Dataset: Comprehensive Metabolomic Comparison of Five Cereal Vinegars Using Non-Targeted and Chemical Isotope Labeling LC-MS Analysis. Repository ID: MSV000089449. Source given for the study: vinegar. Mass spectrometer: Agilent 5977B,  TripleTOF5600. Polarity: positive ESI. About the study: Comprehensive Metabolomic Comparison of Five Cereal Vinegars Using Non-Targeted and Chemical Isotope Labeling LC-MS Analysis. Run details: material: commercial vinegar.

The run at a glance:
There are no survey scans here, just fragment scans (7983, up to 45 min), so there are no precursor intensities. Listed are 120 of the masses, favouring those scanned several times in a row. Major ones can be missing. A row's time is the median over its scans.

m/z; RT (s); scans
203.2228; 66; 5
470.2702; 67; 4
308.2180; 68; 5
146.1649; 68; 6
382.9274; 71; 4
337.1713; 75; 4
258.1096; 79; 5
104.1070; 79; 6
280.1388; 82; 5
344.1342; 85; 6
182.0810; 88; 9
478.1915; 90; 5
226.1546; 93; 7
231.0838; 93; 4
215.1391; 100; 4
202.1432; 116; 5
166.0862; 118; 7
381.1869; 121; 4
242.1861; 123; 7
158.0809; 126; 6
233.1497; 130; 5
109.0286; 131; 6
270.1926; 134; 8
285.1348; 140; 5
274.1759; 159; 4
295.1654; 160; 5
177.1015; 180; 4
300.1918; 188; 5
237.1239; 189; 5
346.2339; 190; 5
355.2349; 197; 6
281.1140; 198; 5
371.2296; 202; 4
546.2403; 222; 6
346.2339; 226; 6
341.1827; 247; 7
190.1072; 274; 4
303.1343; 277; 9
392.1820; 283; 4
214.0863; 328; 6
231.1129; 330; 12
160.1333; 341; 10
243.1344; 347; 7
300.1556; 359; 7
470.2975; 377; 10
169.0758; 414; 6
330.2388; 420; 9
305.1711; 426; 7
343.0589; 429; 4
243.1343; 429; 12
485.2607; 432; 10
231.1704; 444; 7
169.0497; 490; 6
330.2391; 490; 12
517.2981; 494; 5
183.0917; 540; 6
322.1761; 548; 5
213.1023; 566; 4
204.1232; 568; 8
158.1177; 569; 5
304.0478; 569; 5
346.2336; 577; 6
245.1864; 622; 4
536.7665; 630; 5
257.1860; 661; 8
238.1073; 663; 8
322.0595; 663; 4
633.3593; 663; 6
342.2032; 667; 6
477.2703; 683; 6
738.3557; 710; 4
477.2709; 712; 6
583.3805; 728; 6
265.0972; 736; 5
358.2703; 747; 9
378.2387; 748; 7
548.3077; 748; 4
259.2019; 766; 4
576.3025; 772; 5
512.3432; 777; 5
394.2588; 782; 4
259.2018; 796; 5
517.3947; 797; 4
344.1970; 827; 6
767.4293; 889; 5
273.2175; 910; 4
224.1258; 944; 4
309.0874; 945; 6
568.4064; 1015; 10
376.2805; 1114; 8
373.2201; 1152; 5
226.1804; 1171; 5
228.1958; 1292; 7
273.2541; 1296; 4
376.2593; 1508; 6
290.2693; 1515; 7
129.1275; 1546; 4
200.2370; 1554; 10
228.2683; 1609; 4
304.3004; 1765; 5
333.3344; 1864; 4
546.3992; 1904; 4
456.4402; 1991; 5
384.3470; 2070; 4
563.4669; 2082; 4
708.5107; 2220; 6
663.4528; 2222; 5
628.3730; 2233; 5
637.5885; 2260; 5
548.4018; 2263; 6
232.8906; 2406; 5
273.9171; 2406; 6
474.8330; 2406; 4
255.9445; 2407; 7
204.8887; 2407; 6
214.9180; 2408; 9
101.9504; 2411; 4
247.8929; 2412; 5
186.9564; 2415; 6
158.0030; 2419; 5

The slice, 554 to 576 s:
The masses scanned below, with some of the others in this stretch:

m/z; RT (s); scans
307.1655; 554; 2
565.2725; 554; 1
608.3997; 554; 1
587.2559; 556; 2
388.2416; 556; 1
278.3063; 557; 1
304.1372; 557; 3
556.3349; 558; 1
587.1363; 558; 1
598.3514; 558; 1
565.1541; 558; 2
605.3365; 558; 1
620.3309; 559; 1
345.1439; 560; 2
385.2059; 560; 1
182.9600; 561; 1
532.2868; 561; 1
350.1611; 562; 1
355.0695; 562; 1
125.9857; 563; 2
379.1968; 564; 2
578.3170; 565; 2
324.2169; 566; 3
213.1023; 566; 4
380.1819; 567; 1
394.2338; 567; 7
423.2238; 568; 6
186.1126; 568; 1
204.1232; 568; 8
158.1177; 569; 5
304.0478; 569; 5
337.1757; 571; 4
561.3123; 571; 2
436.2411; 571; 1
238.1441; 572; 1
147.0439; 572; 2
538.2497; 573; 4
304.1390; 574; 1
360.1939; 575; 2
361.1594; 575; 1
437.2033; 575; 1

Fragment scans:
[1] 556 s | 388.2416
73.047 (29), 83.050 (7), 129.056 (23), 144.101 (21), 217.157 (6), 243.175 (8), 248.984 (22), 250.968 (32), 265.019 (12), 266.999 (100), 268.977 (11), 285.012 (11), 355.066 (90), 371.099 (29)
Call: Reads as siloxane background ion.

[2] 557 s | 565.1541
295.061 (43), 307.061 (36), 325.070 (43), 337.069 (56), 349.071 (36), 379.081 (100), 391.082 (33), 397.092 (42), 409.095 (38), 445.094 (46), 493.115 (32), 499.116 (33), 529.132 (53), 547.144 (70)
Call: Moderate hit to Isoschaftoside, O=c1cc(-c2ccc(O)cc2)oc2c(C3OC(CO)C(O)C(O)C3O)c(O)c(C3OCC(O)C(O)C3O)c(O)c12; C26H28O14 as [M+H]+. The formula is firmer than the structure. Could also be Schaftoside (O=c1cc(-c2ccc(O)cc2)oc2c(C3OCC(O)C(O)C3O)c(O)c(C3OC(CO)C(O)C(O)C3O)c(O)c12).
Peak assignments:
295.061 C17H11O5+
307.061 C18H11O5+
325.070 C18H13O6+
337.069 C19H13O6+
397.092 C21H17O8+
445.094 C25H17O8+
493.115 C26H21O10+
529.132 C26H25O12+
547.144 C26H27O13+

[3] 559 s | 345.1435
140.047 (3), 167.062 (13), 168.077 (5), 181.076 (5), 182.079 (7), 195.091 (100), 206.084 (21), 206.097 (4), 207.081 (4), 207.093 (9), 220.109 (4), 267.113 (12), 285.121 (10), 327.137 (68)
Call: Ion C18H21N2O5+, likely [M+H]+ of C18H20N2O5; structure open.
Peak assignments:
167.062 C11H7N2+
181.076 C12H9N2+
195.091 C13H11N2+
206.084 C14H10N2+•
206.097 C15H12N+
207.081 C15H11O+
207.093 C14H11N2+
267.113 C16H15N2O2+
327.137 C18H19N2O4+
Possible structures for C18H20N2O5 [M+H]+ (probability):
CC(=O)OCC(O)C(O)CC(O)c1nccc2c1[nH]c1ccccc12 (in silico) (0.10)
CC(=O)OC(CC(O)C(O)CO)c1nccc2c1[nH]c1ccccc12 (in silico) (0.03)
none of these (0.87)

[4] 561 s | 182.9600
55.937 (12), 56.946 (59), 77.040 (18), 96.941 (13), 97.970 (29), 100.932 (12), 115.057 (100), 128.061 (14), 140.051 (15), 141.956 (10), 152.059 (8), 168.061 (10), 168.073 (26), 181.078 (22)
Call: Unknown.

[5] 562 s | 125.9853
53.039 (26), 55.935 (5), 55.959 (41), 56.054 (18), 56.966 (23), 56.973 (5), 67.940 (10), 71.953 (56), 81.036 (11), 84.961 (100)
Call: Reads as inorganic or metal-containing ion. A better scan would help confirm this.

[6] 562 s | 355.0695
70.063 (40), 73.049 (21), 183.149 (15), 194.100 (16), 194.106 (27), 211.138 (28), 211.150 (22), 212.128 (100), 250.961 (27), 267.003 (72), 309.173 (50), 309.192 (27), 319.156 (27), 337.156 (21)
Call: No annotation.

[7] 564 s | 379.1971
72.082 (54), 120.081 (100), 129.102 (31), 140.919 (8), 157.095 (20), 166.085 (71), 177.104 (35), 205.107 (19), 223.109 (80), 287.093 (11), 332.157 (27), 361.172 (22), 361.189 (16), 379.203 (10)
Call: Ion C18H27N4O5+, likely [M+H]+ of C18H26N4O5; structure open. Likely class: Polypeptides.
Peak assignments:
120.081 C8H10N+
129.102 C6H13N2O+
223.109 C11H15N2O3+
361.189 C18H25N4O4+
379.203 C18H27N4O5+ precursor
Possible structures for C18H26N4O5 [M+H]+ (probability):
CC(C)C(NC(=O)CN)C(=O)NCC(=O)NC(Cc1ccccc1)C(=O)O (in silico) (0.21)
none of these (0.79)

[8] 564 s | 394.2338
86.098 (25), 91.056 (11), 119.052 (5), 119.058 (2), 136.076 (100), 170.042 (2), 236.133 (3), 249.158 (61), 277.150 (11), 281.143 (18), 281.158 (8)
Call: [M+H]+ of C20H31N3O5; a weak lead is Ile-Tyr-Val, CCC(C)C(N)C(=O)NC(Cc1ccc(O)cc1)C(=O)NC(C(=O)O)C(C)C or something close to it.
Peak assignments:
91.056 C7H7+
136.076 C8H10NO+
281.143 C18H19NO2+•
Possible structures for C20H31N3O5 [M+H]+ (probability):
Ile-Tyr-Val, CCC(C)C(N)C(=O)NC(Cc1ccc(O)cc1)C(=O)NC(C(=O)O)C(C)C (0.28)
Tyr-Ile-Val, CCC(C)C(NC(=O)C(N)Cc1ccc(O)cc1)C(=O)NC(C(=O)O)C(C)C (0.05)
Leu-Tyr-Val, CC(C)CC(N)C(=O)NC(Cc1ccc(O)cc1)C(=O)NC(C(=O)O)C(C)C (0.05)
Tyr-Leu-Val, CC(C)CC(NC(=O)C(N)Cc1ccc(O)cc1)C(=O)NC(C(=O)O)C(C)C (0.04)
none of these (0.58)

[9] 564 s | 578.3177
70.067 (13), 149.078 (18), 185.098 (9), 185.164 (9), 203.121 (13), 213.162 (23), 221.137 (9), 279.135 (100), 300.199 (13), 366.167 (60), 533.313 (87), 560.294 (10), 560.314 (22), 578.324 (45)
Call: Tentative composition C28H44N5O8+.
Peak assignments:
185.098 C13H13O+
213.162 C11H21N2O2+
279.135 C14H19N2O4+
366.167 C17H24N3O6+
578.324 C28H44N5O8+ precursor

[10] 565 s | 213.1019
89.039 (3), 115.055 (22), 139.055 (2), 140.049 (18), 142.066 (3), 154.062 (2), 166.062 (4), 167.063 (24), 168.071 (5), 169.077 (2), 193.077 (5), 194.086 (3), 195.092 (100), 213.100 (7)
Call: Ion C13H13N2O+, likely [M+H]+ of C13H12N2O; structure open. Likely class: Harmala alkaloids.
Peak assignments:
115.055 C9H7+
140.049 C10H6N+
195.092 C13H11N2+
Possible structures for C13H12N2O [M+H]+ (probability):
Cordysinin C, CC(O)c1nccc2c1[nH]c1ccccc12 (0.49)
2-(9H-beta-Carbolin-1-yl)ethanol, OCCc1nccc2c1[nH]c1ccccc12 (0.07)
2-(1H-perimidin-2-yl)ethanol, OCCC1=Nc2cccc3cccc(c23)N1 (0.06)
1-(1H-perimidin-2-yl)ethanol, CC(O)C1=Nc2cccc3cccc(c23)N1 (0.05)
none of these (0.33)

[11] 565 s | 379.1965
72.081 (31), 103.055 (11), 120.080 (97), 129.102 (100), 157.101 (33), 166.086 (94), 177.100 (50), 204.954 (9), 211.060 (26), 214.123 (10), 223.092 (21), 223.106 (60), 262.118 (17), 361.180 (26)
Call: Ion C18H27N4O5+, likely [M+H]+ of C18H26N4O5; structure open. Likely class: Polypeptides.
Peak assignments:
72.081 C4H10N+
103.055 C8H7+
120.080 C8H10N+
129.102 C6H13N2O+
157.101 C12H13+
166.086 C9H12NO2+
211.060 C10H11O5+
214.123 C14H16NO+
262.118 C13H16N3O3+
Possible structures for C18H26N4O5 [M+H]+ (probability):
CC(C)C(NC(=O)CN)C(=O)NCC(=O)NC(Cc1ccccc1)C(=O)O (in silico) (0.21)
none of these (0.79)

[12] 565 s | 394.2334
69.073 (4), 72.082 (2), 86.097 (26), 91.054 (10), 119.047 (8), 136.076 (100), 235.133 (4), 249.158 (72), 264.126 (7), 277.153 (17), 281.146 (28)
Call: [M+H]+ of C20H31N3O5; a weak lead is Ile-Tyr-Val, CCC(C)C(N)C(=O)NC(Cc1ccc(O)cc1)C(=O)NC(C(=O)O)C(C)C or something close to it.
Peak assignments:
86.097 C5H12N+
91.054 C7H7+
136.076 C8H10NO+
235.133 C14H19O3+
Possible structures for C20H31N3O5 [M+H]+ (probability):
Ile-Tyr-Val, CCC(C)C(N)C(=O)NC(Cc1ccc(O)cc1)C(=O)NC(C(=O)O)C(C)C (0.28)
Tyr-Ile-Val, CCC(C)C(NC(=O)C(N)Cc1ccc(O)cc1)C(=O)NC(C(=O)O)C(C)C (0.05)
Leu-Tyr-Val, CC(C)CC(N)C(=O)NC(Cc1ccc(O)cc1)C(=O)NC(C(=O)O)C(C)C (0.05)
Tyr-Leu-Val, CC(C)CC(NC(=O)C(N)Cc1ccc(O)cc1)C(=O)NC(C(=O)O)C(C)C (0.04)
none of these (0.58)

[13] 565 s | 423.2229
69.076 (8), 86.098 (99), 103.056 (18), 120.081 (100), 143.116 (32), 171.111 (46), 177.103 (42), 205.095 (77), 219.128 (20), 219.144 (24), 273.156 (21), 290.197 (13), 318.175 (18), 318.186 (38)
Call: Ion C20H31N4O6+, likely [M+H]+ of C20H30N4O6; structure open.
Peak assignments:
86.098 C5H12N+
120.081 C8H10N+
177.103 C10H13N2O+
273.156 C11H21N4O4+
290.197 C14H28NO5+
Possible structures for C20H30N4O6 [M+H]+ (probability):
CCC(C)C(NC(=O)CNC(=O)C(N)Cc1ccccc1)C(=O)NC(CO)C(=O)O (in silico) (0.15)
none of these (0.85)

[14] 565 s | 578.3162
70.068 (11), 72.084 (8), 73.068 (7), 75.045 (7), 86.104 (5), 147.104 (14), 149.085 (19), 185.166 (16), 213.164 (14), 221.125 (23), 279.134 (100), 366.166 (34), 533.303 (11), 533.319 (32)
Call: Tentative composition C28H44N5O8+.
Peak assignments:
75.045 C3H7O2+
147.104 C10H13N+•
149.085 C9H11NO+•
185.166 C10H21N2O+
213.164 C16H21+
221.125 C7H17N4O4+
279.134 C14H19N2O4+
366.166 C17H24N3O6+
533.319 C27H43N5O6+•
Possible structures for C28H43N5O8 [M+H]+ (probability):
CCC(C)C(NC(=O)C(N)C(C)C)C(=O)NC(CO)C(=O)N1CCCC1C(=O)NC(Cc1ccc(O)cc1)C(=O)O (in silico) (0.10)
none of these (0.90)

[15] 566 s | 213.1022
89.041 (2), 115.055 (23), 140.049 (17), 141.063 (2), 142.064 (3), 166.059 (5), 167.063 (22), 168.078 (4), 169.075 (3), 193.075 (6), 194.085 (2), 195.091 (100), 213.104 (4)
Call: Ion C13H13N2O+, likely [M+H]+ of C13H12N2O; structure open.
Peak assignments:
115.055 C9H7+
140.049 C10H6N+
195.091 C13H11N2+
213.104 C13H13N2O+ precursor
Possible structures for C13H12N2O [M+H]+ (probability):
Cordysinin C, CC(O)c1nccc2c1[nH]c1ccccc12 (0.49)
2-(9H-beta-Carbolin-1-yl)ethanol, OCCc1nccc2c1[nH]c1ccccc12 (0.07)
2-(1H-perimidin-2-yl)ethanol, OCCC1=Nc2cccc3cccc(c23)N1 (0.06)
1-(1H-perimidin-2-yl)ethanol, CC(O)C1=Nc2cccc3cccc(c23)N1 (0.05)
none of these (0.33)

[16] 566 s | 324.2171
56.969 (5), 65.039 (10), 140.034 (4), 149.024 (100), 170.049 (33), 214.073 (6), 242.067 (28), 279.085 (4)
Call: The ion is C18H30NO4+.
Peak assignments:
65.039 C5H5+
149.024 C8H5O3+

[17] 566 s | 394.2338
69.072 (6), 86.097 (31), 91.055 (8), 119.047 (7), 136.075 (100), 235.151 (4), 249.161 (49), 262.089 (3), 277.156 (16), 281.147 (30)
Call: [M+H]+ of C20H31N3O5; a weak lead is Ile-Tyr-Val, CCC(C)C(N)C(=O)NC(Cc1ccc(O)cc1)C(=O)NC(C(=O)O)C(C)C or something close to it.
Peak assignments:
86.097 C5H12N+
91.055 C7H7+
136.075 C8H10NO+
249.161 C14H21N2O2+
277.156 C15H21N2O3+
Possible structures for C20H31N3O5 [M+H]+ (probability):
Ile-Tyr-Val, CCC(C)C(N)C(=O)NC(Cc1ccc(O)cc1)C(=O)NC(C(=O)O)C(C)C (0.28)
Tyr-Ile-Val, CCC(C)C(NC(=O)C(N)Cc1ccc(O)cc1)C(=O)NC(C(=O)O)C(C)C (0.05)
Leu-Tyr-Val, CC(C)CC(N)C(=O)NC(Cc1ccc(O)cc1)C(=O)NC(C(=O)O)C(C)C (0.05)
Tyr-Leu-Val, CC(C)CC(NC(=O)C(N)Cc1ccc(O)cc1)C(=O)NC(C(=O)O)C(C)C (0.04)
none of these (0.58)

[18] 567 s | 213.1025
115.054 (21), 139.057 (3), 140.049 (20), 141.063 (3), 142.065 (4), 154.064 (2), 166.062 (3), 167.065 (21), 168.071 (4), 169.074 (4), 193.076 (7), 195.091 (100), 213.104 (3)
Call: Ion C13H13N2O+, likely [M+H]+ of C13H12N2O; structure open. Likely class: Harmala alkaloids.
Peak assignments:
115.054 C9H7+
140.049 C10H6N+
195.091 C13H11N2+
213.104 C13H13N2O+ precursor
Possible structures for C13H12N2O [M+H]+ (probability):
Cordysinin C, CC(O)c1nccc2c1[nH]c1ccccc12 (0.49)
2-(9H-beta-Carbolin-1-yl)ethanol, OCCc1nccc2c1[nH]c1ccccc12 (0.07)
2-(1H-perimidin-2-yl)ethanol, OCCC1=Nc2cccc3cccc(c23)N1 (0.06)
1-(1H-perimidin-2-yl)ethanol, CC(O)C1=Nc2cccc3cccc(c23)N1 (0.05)
none of these (0.33)

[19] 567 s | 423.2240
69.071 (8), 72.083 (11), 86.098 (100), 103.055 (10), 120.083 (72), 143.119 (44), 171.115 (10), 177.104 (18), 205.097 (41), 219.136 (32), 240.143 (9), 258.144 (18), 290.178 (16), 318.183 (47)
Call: Ion C20H31N4O6+, likely [M+H]+ of C20H30N4O6; structure open.

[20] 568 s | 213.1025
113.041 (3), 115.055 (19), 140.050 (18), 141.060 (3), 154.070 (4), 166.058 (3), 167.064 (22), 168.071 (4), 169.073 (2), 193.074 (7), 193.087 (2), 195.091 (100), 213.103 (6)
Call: Tentative composition C13H13N2O+. This ion alone may not settle the call.
Peak assignments:
115.055 C9H7+
140.050 C10H6N+
195.091 C13H11N2+
213.103 C13H13N2O+ precursor

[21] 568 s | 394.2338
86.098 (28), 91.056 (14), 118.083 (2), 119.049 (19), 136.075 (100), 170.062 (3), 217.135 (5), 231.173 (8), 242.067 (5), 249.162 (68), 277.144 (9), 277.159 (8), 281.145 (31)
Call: [M+H]+ of C20H31N3O5; a weak lead is Ile-Tyr-Val, CCC(C)C(N)C(=O)NC(Cc1ccc(O)cc1)C(=O)NC(C(=O)O)C(C)C or something close to it.
Peak assignments:
86.098 C5H12N+
119.049 C8H7O+
136.075 C8H10NO+
217.135 C13H17N2O+
249.162 C14H21N2O2+
277.144 C16H21O4+
Possible structures for C20H31N3O5 [M+H]+ (probability):
Ile-Tyr-Val, CCC(C)C(N)C(=O)NC(Cc1ccc(O)cc1)C(=O)NC(C(=O)O)C(C)C (0.28)
Tyr-Ile-Val, CCC(C)C(NC(=O)C(N)Cc1ccc(O)cc1)C(=O)NC(C(=O)O)C(C)C (0.05)
Leu-Tyr-Val, CC(C)CC(N)C(=O)NC(Cc1ccc(O)cc1)C(=O)NC(C(=O)O)C(C)C (0.05)
Tyr-Leu-Val, CC(C)CC(NC(=O)C(N)Cc1ccc(O)cc1)C(=O)NC(C(=O)O)C(C)C (0.04)
none of these (0.58)

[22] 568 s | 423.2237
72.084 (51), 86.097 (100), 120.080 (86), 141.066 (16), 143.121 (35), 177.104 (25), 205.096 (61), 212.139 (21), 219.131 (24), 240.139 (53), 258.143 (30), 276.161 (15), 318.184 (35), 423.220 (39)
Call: Ion C20H31N4O6+, likely [M+H]+ of C20H30N4O6; structure open. Likely class: Polypeptides.
Peak assignments:
86.097 C5H12N+
120.080 C8H10N+
141.066 C6H9N2O2+
205.096 C11H13N2O2+
212.139 C10H18N3O2+
240.139 C16H18NO+
276.161 C16H22NO3+
423.220 C20H31N4O6+ precursor
Possible structures for C20H30N4O6 [M+H]+ (probability):
CCC(C)C(NC(=O)CNC(=O)C(N)Cc1ccccc1)C(=O)NC(CO)C(=O)O (in silico) (0.15)
none of these (0.85)

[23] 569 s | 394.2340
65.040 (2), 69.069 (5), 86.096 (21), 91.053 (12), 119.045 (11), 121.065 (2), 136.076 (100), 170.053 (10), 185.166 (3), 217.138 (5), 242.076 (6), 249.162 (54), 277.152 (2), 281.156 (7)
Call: [M+H]+ of C20H31N3O5; a weak lead is Ile-Tyr-Val, CCC(C)C(N)C(=O)NC(Cc1ccc(O)cc1)C(=O)NC(C(=O)O)C(C)C or something close to it.
Peak assignments:
69.069 C5H9+
86.096 C5H12N+
119.045 C3H7N2O3+
136.076 C8H10NO+
242.076 C9H12N3O5+
249.162 C14H21N2O2+
281.156 C19H21O2+
Possible structures for C20H31N3O5 [M+H]+ (probability):
Ile-Tyr-Val, CCC(C)C(N)C(=O)NC(Cc1ccc(O)cc1)C(=O)NC(C(=O)O)C(C)C (0.28)
Tyr-Ile-Val, CCC(C)C(NC(=O)C(N)Cc1ccc(O)cc1)C(=O)NC(C(=O)O)C(C)C (0.05)
Leu-Tyr-Val, CC(C)CC(N)C(=O)NC(Cc1ccc(O)cc1)C(=O)NC(C(=O)O)C(C)C (0.05)
Tyr-Leu-Val, CC(C)CC(NC(=O)C(N)Cc1ccc(O)cc1)C(=O)NC(C(=O)O)C(C)C (0.04)
none of these (0.58)

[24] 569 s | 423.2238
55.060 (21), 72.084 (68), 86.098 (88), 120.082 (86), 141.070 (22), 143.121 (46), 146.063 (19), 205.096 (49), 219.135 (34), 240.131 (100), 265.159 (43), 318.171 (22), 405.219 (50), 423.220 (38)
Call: Tentative composition C20H31N4O6+.
Peak assignments:
120.082 C8H10N+
141.070 C11H9+
219.135 C9H19N2O4+
318.171 C18H24NO4+
423.220 C20H31N4O6+ precursor

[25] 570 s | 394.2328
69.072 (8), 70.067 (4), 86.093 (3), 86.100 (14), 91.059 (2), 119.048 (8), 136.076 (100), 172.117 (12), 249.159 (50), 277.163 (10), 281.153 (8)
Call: [M+H]+ of C20H31N3O5; a weak lead is Ile-Tyr-Val, CCC(C)C(N)C(=O)NC(Cc1ccc(O)cc1)C(=O)NC(C(=O)O)C(C)C or something close to it.
Peak assignments:
136.076 C8H10NO+
249.159 C14H21N2O2+
Possible structures for C20H31N3O5 [M+H]+ (probability):
Ile-Tyr-Val, CCC(C)C(N)C(=O)NC(Cc1ccc(O)cc1)C(=O)NC(C(=O)O)C(C)C (0.28)
Tyr-Ile-Val, CCC(C)C(NC(=O)C(N)Cc1ccc(O)cc1)C(=O)NC(C(=O)O)C(C)C (0.05)
Leu-Tyr-Val, CC(C)CC(N)C(=O)NC(Cc1ccc(O)cc1)C(=O)NC(C(=O)O)C(C)C (0.05)
Tyr-Leu-Val, CC(C)CC(NC(=O)C(N)Cc1ccc(O)cc1)C(=O)NC(C(=O)O)C(C)C (0.04)
none of these (0.58)

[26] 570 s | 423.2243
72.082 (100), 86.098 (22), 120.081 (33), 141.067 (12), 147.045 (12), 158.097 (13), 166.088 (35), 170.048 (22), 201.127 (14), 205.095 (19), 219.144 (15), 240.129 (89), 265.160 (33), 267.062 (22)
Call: Ion C20H31N4O6+, likely [M+H]+ of C20H30N4O6; structure open.
Peak assignments:
72.082 C4H10N+
86.098 C5H12N+
120.081 C8H10N+
147.045 C9H7O2+
158.097 C11H12N+
166.088 C9H12NO2+
170.048 C10H6N2O+•
201.127 C14H17O+
219.144 C8H19N4O3+
267.062 C11H11N2O6+
Possible structures for C20H30N4O6 [M+H]+ (probability):
CC(C)C(NC(=O)C(NC(=O)CN)C(C)O)C(=O)NC(Cc1ccccc1)C(=O)O (in silico) (0.04)
CC(C)C(N)C(=O)NCC(=O)NC(C(=O)NC(Cc1ccccc1)C(=O)O)C(C)O (in silico) (0.04)
CC(C)C(N)C(=O)NC(C(=O)NCC(=O)NC(Cc1ccccc1)C(=O)O)C(C)O (in silico) (0.03)
none of these (0.89)

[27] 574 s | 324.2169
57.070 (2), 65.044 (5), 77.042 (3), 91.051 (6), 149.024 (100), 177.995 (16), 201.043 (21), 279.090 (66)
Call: Ion C18H30NO4+, likely [M+NH4]+ of C18H26O4; structure open. Much of the strong signal is not assigned to this ion.

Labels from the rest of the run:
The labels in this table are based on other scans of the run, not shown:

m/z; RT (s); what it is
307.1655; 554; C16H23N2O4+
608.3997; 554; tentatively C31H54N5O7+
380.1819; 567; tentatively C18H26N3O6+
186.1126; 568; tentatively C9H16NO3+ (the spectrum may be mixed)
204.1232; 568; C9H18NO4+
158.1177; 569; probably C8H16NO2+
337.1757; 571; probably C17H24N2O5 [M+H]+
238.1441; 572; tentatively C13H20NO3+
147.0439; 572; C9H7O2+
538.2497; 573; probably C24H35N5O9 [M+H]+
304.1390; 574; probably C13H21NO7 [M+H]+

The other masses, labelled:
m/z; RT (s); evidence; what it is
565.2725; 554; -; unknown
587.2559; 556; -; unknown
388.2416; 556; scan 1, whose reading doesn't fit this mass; unknown
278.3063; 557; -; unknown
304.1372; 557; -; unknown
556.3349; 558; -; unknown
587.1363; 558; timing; probably [M+Na]+ of the molecule that gives 565.1541 (tentatively Isoschaftoside or an isomer)
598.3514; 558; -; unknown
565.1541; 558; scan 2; tentatively Isoschaftoside or an isomer, C26H28O14 [M+H]+
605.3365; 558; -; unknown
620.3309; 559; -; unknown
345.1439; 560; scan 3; probably C18H20N2O5 [M+H]+
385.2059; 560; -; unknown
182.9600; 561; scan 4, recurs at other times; unknown (perhaps background, or a peak's tail)
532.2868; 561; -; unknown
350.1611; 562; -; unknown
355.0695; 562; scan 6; unknown
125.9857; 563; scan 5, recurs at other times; probably an inorganic or metal-containing ion (perhaps background, or a peak's tail)
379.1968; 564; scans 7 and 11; probably C18H26N4O5 [M+H]+
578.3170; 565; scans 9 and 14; tentatively C28H44N5O8+
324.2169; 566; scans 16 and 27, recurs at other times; probably C18H26O4 [M+NH4]+ (the spectrum may be mixed) (perhaps background, or a peak's tail)
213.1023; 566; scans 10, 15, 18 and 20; probably C13H12N2O [M+H]+
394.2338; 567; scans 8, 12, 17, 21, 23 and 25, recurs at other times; tentatively Ile-Tyr-Val or an isomer, C20H31N3O5 [M+H]+ (perhaps background, or a peak's tail)
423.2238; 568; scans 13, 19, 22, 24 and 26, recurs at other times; probably C20H30N4O6 [M+H]+ (perhaps background, or a peak's tail)
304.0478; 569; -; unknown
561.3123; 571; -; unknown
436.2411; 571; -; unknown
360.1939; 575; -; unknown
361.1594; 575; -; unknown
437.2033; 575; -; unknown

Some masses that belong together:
- At 558 s, 2 masses probably come from one molecule, tentatively Isoschaftoside or an isomer (C26H28O14): 565.1541 [M+H]+ and 587.1363 [M+Na]+.